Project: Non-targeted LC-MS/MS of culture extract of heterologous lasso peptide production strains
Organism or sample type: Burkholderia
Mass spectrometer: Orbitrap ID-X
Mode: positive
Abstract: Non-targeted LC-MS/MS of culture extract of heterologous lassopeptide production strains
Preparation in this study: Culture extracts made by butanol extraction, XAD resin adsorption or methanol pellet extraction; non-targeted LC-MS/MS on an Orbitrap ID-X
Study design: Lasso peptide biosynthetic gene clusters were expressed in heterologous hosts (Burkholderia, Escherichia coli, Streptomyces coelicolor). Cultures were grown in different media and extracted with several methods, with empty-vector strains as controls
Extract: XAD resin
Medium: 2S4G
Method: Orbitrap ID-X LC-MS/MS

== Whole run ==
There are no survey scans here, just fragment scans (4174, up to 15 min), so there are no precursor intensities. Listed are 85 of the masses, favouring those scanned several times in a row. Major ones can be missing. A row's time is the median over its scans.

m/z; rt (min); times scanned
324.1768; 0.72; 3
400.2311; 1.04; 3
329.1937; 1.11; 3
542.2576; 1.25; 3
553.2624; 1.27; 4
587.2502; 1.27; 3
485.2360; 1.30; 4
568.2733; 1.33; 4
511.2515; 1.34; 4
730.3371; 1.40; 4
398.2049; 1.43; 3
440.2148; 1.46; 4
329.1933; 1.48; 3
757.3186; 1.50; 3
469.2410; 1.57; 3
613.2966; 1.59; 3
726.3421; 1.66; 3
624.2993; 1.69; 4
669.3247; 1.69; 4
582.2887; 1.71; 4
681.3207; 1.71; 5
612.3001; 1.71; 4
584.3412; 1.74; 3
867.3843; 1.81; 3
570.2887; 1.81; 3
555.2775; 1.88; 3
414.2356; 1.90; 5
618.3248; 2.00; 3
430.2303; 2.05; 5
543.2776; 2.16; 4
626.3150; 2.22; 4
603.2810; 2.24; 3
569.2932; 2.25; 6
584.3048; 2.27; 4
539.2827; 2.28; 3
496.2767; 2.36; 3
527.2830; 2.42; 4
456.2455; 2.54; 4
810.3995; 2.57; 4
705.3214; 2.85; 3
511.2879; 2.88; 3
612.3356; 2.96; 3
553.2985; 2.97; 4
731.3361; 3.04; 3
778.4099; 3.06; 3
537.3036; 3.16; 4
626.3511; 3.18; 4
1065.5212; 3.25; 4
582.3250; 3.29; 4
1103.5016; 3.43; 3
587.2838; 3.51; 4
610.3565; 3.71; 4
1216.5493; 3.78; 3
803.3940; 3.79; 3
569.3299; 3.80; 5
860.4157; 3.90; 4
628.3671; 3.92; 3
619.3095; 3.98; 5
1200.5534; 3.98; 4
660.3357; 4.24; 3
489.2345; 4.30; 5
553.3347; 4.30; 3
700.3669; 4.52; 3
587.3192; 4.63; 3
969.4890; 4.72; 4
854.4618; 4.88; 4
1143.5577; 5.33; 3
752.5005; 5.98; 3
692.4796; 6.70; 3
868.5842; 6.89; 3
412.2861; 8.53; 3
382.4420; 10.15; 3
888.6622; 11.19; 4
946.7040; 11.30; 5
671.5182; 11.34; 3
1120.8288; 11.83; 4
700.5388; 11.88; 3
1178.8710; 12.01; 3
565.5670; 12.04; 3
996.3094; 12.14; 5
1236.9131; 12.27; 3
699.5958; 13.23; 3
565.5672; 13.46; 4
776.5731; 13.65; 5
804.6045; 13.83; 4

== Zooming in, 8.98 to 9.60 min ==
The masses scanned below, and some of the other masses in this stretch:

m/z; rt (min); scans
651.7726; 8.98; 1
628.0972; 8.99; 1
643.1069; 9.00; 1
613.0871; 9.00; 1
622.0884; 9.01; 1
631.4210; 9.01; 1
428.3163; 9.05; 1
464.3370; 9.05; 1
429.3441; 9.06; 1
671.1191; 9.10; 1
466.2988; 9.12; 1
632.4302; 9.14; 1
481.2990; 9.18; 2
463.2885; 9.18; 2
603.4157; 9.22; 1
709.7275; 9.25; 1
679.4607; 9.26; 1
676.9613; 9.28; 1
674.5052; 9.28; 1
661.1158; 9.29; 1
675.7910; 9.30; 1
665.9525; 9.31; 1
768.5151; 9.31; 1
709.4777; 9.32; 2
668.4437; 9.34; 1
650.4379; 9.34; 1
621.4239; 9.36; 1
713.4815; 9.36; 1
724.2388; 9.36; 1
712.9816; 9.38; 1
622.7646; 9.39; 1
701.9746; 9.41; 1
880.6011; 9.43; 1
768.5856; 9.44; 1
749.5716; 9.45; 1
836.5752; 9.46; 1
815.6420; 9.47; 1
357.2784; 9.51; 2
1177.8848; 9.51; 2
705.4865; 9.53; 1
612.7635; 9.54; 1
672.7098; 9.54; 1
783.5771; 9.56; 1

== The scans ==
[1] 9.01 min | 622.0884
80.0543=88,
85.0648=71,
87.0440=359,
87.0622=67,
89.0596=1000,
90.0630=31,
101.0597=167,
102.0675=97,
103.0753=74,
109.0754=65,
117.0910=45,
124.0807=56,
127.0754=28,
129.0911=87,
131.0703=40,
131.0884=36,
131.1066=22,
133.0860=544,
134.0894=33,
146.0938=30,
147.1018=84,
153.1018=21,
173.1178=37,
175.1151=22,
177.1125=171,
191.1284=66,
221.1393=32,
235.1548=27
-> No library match. Formula: undetermined. By mass alone: 147.1018 C7H15O3+, 133.0860 C6H13O3+, 129.0911 C7H13O2+, 109.0754 C6H9N2+, 103.0753 C5H11O2+, 101.0597 C5H9O2+, 89.0596 C4H9O2+, 87.0440 C4H7O2+, 85.0648 C5H9O+.

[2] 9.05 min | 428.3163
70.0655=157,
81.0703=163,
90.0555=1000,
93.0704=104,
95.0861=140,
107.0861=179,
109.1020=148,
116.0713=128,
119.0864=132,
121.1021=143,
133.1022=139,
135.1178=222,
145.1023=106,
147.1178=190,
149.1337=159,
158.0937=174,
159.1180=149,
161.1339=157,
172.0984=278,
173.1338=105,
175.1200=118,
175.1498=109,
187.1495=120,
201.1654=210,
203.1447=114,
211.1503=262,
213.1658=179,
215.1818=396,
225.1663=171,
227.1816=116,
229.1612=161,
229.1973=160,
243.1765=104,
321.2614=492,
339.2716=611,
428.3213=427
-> The ion is C27H42NO3+. This scan alone may not settle the call.

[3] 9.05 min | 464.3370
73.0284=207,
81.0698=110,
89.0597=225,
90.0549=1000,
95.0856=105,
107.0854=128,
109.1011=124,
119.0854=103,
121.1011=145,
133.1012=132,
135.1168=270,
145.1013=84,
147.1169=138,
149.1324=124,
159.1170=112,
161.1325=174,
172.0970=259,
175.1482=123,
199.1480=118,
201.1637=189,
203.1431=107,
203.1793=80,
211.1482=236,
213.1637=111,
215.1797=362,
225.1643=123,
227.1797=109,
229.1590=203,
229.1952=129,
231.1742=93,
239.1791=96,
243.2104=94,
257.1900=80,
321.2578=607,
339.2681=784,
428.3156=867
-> [M+H]+, C27H45NO5, O=C(CCC(C)C1CCC2C3CCC4CC(O)CCC4(C)C3CC(O)C12C)NC(C)C(=O)O, Ala-DCA [level 2] Ambiguous: Alanine conjugated chenodeoxycholic acid (CC(NC(=O)CCC(C)C1CCC2C3C(O)CC4CC(O)CCC4(C)C3CCC12C)C(=O)O) fits too.
Annotated peaks: 81.0698 C6H9+; 90.0549 C3H8NO2+; 95.0856 C7H11+; 107.0854 C8H11+; 109.1011 C8H13+; 119.0854 C9H11+; 121.1011 C9H13+; 133.1012 C10H13+; 135.1168 C10H15+; 145.1013 C11H13+; 147.1169 C11H15+; 149.1324 C11H17+; 159.1170 C12H15+; 161.1325 C12H17+; 172.0970 C8H14NO3+; 175.1482 C13H19+; 199.1480 C15H19+; 201.1637 C15H21+; 203.1431 C14H19O+; 203.1793 C15H23+; 211.1482 C16H19+; 213.1637 C16H21+; 215.1797 C16H23+; 225.1643 C17H21+; 227.1797 C17H23+; 229.1590 C16H21O+; 229.1952 C17H25+; 239.1791 C18H23+; 243.2104 C18H27+; 257.1900 C18H25O+; 321.2578 C24H33+; 339.2681 C24H35O+; 428.3156 C27H42NO3+ loss of 2 H2O

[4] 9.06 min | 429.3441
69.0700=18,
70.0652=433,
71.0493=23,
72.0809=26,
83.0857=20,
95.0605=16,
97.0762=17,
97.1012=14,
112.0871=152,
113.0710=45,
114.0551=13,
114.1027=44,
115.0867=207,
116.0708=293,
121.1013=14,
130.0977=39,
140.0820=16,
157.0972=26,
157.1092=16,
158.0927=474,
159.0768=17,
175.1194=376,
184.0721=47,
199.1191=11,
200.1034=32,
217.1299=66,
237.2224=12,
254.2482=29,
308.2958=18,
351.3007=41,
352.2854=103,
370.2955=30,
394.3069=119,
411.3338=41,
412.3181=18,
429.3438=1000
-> Likely formula C22H44N4O4 ([M+H]+, ion C22H45N4O4+). (p = 1.00).
Ranked candidates for C22H44N4O4 [M+H]+: 3-hydroxyhexadecanoyl arginine, CCCCCCCCCCCCCC(O)CC(=O)NC(CCCNC(=N)N)C(=O)O (in silico): 12%; other: 88%
Annotated peaks: 70.0652 C4H8N+; 71.0493 C4H7O+; 72.0809 C4H10N+; 83.0857 C6H11+; 112.0871 C5H10N3+; 113.0710 C5H9N2O+; 114.1027 C5H12N3+; 115.0867 C5H11N2O+; 116.0708 C5H10NO2+; 130.0977 C5H12N3O+; 157.0972 C7H13N2O2+; 158.0927 C6H12N3O2+; 175.1194 C6H15N4O2+; 200.1034 C8H14N3O3+; 217.1299 C8H17N4O3+; 254.2482 C16H32NO+; 351.3007 C21H39N2O2+ loss of CH6N2O2; 352.2854 C21H38NO3+ loss of CH7N3O; 370.2955 C21H40NO4+ loss of CH5N3; 394.3069 C22H40N3O3+ loss of H2O + NH3; 411.3338 C22H43N4O3+ loss of H2O; 429.3438 precursor

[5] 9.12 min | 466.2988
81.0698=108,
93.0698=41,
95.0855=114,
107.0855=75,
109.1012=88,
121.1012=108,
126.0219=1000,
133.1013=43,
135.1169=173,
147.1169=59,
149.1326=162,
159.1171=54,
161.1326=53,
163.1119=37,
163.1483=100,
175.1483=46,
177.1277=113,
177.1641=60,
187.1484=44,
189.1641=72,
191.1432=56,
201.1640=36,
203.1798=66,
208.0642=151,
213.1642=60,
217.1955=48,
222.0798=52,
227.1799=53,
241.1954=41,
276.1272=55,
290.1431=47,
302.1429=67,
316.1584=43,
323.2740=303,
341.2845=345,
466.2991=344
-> Putatively Taurolithocholic acid (C26H45NO5S, [M+H-H2O]+): CC(CCC(=O)NCCS(=O)(=O)O)C1CCC2C3CCC4CC(O)CCC4(C)C3CCC12C.
Annotated peaks: 81.0698 C6H9+; 93.0698 C7H9+; 95.0855 C7H11+; 107.0855 C8H11+; 109.1012 C8H13+; 121.1012 C9H13+; 126.0219 C2H8NO3S+; 133.1013 C10H13+; 135.1169 C10H15+; 147.1169 C11H15+; 149.1326 C11H17+; 159.1171 C12H15+; 161.1326 C12H17+; 163.1119 C11H15O+; 163.1483 C12H19+; 175.1483 C13H19+; 177.1277 C12H17O+; 177.1641 C13H21+; 187.1484 C14H19+; 189.1641 C14H21+; 191.1432 C13H19O+; 201.1640 C15H21+; 203.1798 C15H23+; 208.0642 C7H14NO4S+; 213.1642 C16H21+; 217.1955 C16H25+; 222.0798 C8H16NO4S+; 227.1799 C17H23+; 241.1954 C18H25+; 276.1272 C12H22NO4S+; 290.1431 C13H24NO4S+; 302.1429 C14H24NO4S+; 316.1584 C15H26NO4S+; 323.2740 C24H35+; 341.2845 C24H37O+; 466.2991 precursor

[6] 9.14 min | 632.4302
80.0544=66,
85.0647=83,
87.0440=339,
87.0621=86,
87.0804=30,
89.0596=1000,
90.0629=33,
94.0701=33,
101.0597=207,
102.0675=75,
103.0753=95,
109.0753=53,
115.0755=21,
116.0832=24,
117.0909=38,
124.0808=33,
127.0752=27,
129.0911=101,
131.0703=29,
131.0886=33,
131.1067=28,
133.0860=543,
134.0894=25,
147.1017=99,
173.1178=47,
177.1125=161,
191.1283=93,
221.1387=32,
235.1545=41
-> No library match. Candidate ion formulas, none certain: C33H63NO8P+ 0.45; C32H62N3O7S+ 0.08. By mass alone: 147.1017 C7H15O3+, 133.0860 C6H13O3+, 129.0911 C7H13O2+, 103.0753 C5H11O2+, 101.0597 C5H9O2+, 89.0596 C4H9O2+, 87.0440 C4H7O2+, 85.0647 C5H9O+.

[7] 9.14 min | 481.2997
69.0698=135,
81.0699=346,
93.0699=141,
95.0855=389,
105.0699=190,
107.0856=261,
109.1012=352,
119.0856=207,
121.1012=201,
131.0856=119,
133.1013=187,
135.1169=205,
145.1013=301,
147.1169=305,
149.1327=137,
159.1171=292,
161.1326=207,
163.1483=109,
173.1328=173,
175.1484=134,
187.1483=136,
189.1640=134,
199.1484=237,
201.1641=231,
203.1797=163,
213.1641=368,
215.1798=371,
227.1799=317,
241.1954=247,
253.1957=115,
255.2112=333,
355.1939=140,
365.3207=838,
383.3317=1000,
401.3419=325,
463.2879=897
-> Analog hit: a known compound | CC(CCCC(C)(O)COS(=O)(=O)O)C1CCC2C3C(O)CC4CC(O)CCC4(C)C3CC(O)C12C | [M+H-2H2O]+ | delta -15.9949 | -O. That gives C27H45O5S+. Treat the relationship as a lead only.
Annotated peaks: 105.0699 C8H9+; 107.0856 C8H11+; 109.1012 C8H13+; 119.0856 C9H11+; 121.1012 C9H13+; 131.0856 C10H11+; 133.1013 C10H13+; 135.1169 C10H15+; 145.1013 C11H13+; 147.1169 C11H15+; 149.1327 C11H17+; 159.1171 C12H15+; 161.1326 C12H17+; 173.1328 C13H17+; 175.1484 C13H19+; 187.1483 C14H19+; 189.1640 C14H21+; 199.1484 C15H19+; 201.1641 C15H21+; 213.1641 C16H21+; 215.1798 C16H23+; 227.1799 C17H23+; 241.1954 C18H25+; 253.1957 C19H25+; 255.2112 C19H27+; 383.3317 C27H43O+ loss of H2O4S; 401.3419 C27H45O2+ loss of SO3; 463.2879 C27H43O4S+ loss of H2O

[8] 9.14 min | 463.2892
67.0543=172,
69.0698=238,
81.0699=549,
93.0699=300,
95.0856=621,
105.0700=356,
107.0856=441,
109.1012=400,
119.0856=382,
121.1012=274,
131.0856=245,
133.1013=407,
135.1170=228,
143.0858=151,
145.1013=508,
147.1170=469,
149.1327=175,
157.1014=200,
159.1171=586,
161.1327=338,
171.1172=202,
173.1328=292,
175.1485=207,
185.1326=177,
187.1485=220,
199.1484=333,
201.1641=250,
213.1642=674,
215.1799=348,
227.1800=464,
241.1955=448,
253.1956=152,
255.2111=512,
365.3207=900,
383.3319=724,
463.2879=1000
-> Likely formula C27H46O6S ([M+H-2H2O]+, ion C27H43O4S+). (p = 0.90).
Annotated peaks: 67.0543 C5H7+; 69.0698 C5H9+; 81.0699 C6H9+; 93.0699 C7H9+; 95.0856 C7H11+; 105.0700 C8H9+; 107.0856 C8H11+; 109.1012 C8H13+; 119.0856 C9H11+; 121.1012 C9H13+; 131.0856 C10H11+; 133.1013 C10H13+; 135.1170 C10H15+; 143.0858 C11H11+; 145.1013 C11H13+; 147.1170 C11H15+; 149.1327 C11H17+; 157.1014 C12H13+; 159.1171 C12H15+; 161.1327 C12H17+; 171.1172 C13H15+; 173.1328 C13H17+; 175.1485 C13H19+; 185.1326 C14H17+; 187.1485 C14H19+; 199.1484 C15H19+; 201.1641 C15H21+; 213.1642 C16H21+; 215.1799 C16H23+; 227.1800 C17H23+; 241.1955 C18H25+; 253.1956 C19H25+; 255.2111 C19H27+; 365.3207 C27H41+ loss of H2O4S; 383.3319 C27H43O+ loss of SO3; 463.2879 precursor

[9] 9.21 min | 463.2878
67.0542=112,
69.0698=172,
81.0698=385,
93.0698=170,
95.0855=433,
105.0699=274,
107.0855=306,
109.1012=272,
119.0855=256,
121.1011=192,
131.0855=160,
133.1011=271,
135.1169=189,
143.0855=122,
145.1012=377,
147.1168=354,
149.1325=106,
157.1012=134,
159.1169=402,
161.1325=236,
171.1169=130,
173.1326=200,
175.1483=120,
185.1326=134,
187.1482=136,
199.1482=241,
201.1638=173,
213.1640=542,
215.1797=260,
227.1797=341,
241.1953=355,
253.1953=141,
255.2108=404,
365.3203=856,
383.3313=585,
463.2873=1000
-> Likely formula C27H46O6S ([M+H-2H2O]+, ion C27H43O4S+). (p = 0.90). Class: Steroids and steroid derivatives.
Annotated peaks: 67.0542 C5H7+; 69.0698 C5H9+; 81.0698 C6H9+; 93.0698 C7H9+; 95.0855 C7H11+; 105.0699 C8H9+; 107.0855 C8H11+; 109.1012 C8H13+; 119.0855 C9H11+; 121.1011 C9H13+; 131.0855 C10H11+; 133.1011 C10H13+; 135.1169 C10H15+; 143.0855 C11H11+; 145.1012 C11H13+; 147.1168 C11H15+; 149.1325 C11H17+; 157.1012 C12H13+; 159.1169 C12H15+; 161.1325 C12H17+; 171.1169 C13H15+; 173.1326 C13H17+; 175.1483 C13H19+; 185.1326 C14H17+; 187.1482 C14H19+; 199.1482 C15H19+; 201.1638 C15H21+; 213.1640 C16H21+; 215.1797 C16H23+; 227.1797 C17H23+; 241.1953 C18H25+; 253.1953 C19H25+; 255.2108 C19H27+; 365.3203 C27H41+ loss of H2O4S; 383.3313 C27H43O+ loss of SO3; 463.2873 precursor

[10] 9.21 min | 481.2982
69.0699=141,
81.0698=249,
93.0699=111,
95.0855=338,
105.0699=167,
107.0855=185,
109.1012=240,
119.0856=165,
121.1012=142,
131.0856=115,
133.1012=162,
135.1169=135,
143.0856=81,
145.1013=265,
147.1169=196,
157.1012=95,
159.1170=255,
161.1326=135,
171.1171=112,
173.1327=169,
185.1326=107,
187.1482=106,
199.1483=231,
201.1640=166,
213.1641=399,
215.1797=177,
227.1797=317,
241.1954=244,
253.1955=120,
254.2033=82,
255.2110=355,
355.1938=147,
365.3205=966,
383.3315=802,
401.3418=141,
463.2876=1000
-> Appears at about the same time as scan 8, and together they fit one molecule, C27H46O6S, as [M+H-2H2O]+ there and [M+H-H2O]+ here. So this ion is probably C27H45O5S+.
Annotated peaks: 105.0699 C8H9+; 107.0855 C8H11+; 109.1012 C8H13+; 119.0856 C9H11+; 121.1012 C9H13+; 131.0856 C10H11+; 133.1012 C10H13+; 135.1169 C10H15+; 145.1013 C11H13+; 147.1169 C11H15+; 157.1012 C12H13+; 159.1170 C12H15+; 161.1326 C12H17+; 171.1171 C13H15+; 173.1327 C13H17+; 185.1326 C14H17+; 187.1482 C14H19+; 199.1483 C15H19+; 201.1640 C15H21+; 213.1641 C16H21+; 215.1797 C16H23+; 227.1797 C17H23+; 241.1954 C18H25+; 253.1955 C19H25+; 255.2110 C19H27+; 383.3315 C27H43O+ loss of H2O4S; 401.3418 C27H45O2+ loss of SO3; 463.2876 C27H43O4S+ loss of H2O

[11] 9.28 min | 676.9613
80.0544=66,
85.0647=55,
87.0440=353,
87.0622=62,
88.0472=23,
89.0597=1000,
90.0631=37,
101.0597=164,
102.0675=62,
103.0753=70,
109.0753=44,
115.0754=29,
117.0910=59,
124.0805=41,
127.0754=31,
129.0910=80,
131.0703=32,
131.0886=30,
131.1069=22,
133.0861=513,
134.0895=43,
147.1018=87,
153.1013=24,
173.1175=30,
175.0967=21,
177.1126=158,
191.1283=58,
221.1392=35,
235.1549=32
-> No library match. Formula: undetermined. By mass alone: 147.1018 C7H15O3+, 133.0861 C6H13O3+, 129.0910 C7H13O2+, 117.0910 C6H13O2+, 103.0753 C5H11O2+, 101.0597 C5H9O2+, 89.0597 C4H9O2+, 87.0440 C4H7O2+, 85.0647 C5H9O+.

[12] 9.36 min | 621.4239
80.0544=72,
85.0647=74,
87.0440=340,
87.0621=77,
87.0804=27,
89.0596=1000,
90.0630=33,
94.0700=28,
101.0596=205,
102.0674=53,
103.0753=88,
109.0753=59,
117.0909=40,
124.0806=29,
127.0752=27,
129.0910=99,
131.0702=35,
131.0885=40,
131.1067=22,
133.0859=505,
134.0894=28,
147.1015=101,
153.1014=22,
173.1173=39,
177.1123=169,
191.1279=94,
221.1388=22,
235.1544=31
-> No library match. Candidate ion formulas, none certain: C32H61O11+ 0.19. By mass alone: 147.1015 C7H15O3+, 133.0859 C6H13O3+, 129.0910 C7H13O2+, 103.0753 C5H11O2+, 101.0596 C5H9O2+, 89.0596 C4H9O2+, 87.0440 C4H7O2+, 85.0647 C5H9O+.

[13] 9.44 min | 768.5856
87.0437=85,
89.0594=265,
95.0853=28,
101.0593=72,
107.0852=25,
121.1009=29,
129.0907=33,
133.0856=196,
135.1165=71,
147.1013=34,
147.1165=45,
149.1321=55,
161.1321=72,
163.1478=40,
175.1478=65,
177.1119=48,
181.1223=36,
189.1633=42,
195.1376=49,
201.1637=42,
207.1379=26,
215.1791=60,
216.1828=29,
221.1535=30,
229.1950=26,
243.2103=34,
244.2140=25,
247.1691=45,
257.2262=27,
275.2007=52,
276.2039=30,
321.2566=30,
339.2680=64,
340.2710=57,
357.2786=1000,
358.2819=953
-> [M+H]+ of C48H78O7; a weak lead is CC(CCC(=O)OC1CCC2(C)C(CCC3C2CC(O)C2(C)C(C(C)CCC(=O)O)CCC32)C1)C1CCC2C3CCC4CC(O)CCC4(C)C3CC(O)C12C or something close to it. The selected precursor is its M+1 isotope peak. (p = 0.51)

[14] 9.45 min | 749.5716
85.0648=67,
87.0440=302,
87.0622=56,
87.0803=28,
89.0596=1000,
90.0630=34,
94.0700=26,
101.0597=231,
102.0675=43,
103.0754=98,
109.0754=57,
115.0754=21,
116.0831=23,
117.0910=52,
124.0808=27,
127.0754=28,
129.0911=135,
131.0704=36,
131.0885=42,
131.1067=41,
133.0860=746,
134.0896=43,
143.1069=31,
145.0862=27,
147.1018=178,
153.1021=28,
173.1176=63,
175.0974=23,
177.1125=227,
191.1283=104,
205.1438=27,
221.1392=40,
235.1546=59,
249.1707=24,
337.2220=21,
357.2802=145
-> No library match. Formula: undetermined. By mass alone: 173.1176 C9H17O3+, 147.1018 C7H15O3+, 133.0860 C6H13O3+, 129.0911 C7H13O2+, 117.0910 C6H13O2+, 109.0754 C6H9N2+, 103.0754 C5H11O2+, 101.0597 C5H9O2+, 89.0596 C4H9O2+, 87.0440 C4H7O2+, 85.0648 C5H9O+.

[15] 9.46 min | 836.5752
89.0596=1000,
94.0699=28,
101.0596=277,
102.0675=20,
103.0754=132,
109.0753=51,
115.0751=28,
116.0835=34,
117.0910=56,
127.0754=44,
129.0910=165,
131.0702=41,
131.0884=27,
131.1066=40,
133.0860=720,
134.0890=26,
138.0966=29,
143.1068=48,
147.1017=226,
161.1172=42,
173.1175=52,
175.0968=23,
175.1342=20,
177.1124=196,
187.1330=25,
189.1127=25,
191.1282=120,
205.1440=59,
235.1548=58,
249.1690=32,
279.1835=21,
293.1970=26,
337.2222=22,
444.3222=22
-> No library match. Formula: undetermined. By mass alone: 173.1175 C9H17O3+, 147.1017 C7H15O3+, 133.0860 C6H13O3+, 129.0910 C7H13O2+, 117.0910 C6H13O2+, 103.0754 C5H11O2+, 101.0596 C5H9O2+, 89.0596 C4H9O2+.

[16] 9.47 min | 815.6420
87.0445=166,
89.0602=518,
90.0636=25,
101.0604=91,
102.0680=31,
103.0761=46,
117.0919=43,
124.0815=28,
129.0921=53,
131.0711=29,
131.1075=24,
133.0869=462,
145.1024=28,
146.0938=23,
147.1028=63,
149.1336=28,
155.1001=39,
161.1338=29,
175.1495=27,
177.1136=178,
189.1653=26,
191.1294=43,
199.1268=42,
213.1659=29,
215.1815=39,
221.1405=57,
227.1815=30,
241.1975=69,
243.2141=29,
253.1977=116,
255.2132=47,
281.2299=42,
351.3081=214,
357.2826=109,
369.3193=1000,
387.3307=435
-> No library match. Formula: undetermined. By mass alone: 101.0604 C5H9O2+, 89.0602 C4H9O2+, 87.0445 C4H7O2+.

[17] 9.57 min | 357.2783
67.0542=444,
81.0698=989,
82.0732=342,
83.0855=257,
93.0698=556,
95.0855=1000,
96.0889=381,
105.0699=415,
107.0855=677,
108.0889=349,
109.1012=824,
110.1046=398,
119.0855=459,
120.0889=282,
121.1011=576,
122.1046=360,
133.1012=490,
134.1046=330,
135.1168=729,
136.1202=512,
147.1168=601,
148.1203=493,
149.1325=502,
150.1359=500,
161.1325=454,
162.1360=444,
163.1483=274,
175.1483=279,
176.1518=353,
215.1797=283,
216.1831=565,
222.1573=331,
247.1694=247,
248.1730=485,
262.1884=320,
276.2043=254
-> Tentative composition C24H37O2+. (p = 0.83).
Annotated peaks: 67.0542 C5H7+; 81.0698 C6H9+; 83.0855 C6H11+; 93.0698 C7H9+; 95.0855 C7H11+; 105.0699 C8H9+; 107.0855 C8H11+; 109.1012 C8H13+; 119.0855 C9H11+; 121.1011 C9H13+; 133.1012 C10H13+; 135.1168 C10H15+; 147.1168 C11H15+; 149.1325 C11H17+; 161.1325 C12H17+; 163.1483 C12H19+; 175.1483 C13H19+; 215.1797 C16H23+; 247.1694 C16H23O2+

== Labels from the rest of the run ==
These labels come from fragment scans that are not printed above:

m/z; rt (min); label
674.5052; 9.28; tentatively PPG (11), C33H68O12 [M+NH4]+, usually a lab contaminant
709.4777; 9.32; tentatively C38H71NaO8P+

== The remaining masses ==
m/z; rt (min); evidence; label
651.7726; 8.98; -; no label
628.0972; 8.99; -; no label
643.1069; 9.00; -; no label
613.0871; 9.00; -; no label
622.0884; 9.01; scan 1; no label
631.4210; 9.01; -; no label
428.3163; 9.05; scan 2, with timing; probably [M+H-2H2O]+ of the molecule that gives 464.3370 (putatively Ala-DCA or an isomer)
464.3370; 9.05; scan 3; putatively Ala-DCA or an isomer, C27H45NO5 [M+H]+
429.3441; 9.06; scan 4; probably C22H44N4O4 [M+H]+
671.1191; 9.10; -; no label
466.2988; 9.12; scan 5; putatively Taurolithocholic acid, C26H45NO5S [M+H-H2O]+
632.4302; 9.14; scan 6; no label
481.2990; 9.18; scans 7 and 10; C27H45O5S+
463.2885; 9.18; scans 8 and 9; probably C27H46O6S [M+H-2H2O]+
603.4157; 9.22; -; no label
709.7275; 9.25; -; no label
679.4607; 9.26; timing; probably [M+Na]+ of the molecule that gives 674.5052 (tentatively PPG (11)), usually a lab contaminant
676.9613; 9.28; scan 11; no label
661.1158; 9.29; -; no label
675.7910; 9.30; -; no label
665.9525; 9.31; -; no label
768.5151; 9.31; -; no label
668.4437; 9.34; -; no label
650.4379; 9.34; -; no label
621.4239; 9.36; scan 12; no label
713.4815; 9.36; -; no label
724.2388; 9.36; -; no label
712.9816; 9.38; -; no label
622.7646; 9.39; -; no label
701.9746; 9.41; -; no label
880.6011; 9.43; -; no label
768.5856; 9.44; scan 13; perhaps an isotope peak of C48H79O7+
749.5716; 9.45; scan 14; no label
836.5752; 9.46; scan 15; no label
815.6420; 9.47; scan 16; no label
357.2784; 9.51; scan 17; tentatively C24H37O2+
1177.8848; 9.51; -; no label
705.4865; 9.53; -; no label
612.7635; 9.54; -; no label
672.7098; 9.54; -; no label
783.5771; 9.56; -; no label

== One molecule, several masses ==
- At 9.05 min, 2 masses probably come from one molecule, putatively Ala-DCA or an isomer (C27H45NO5): 464.3370 [M+H]+ and 428.3163 [M+H-2H2O]+.
- At 9.28 min, 2 masses probably come from one molecule, tentatively PPG (11) (C33H68O12), usually a lab contaminant: 674.5052 [M+NH4]+ and 679.4607 [M+Na]+.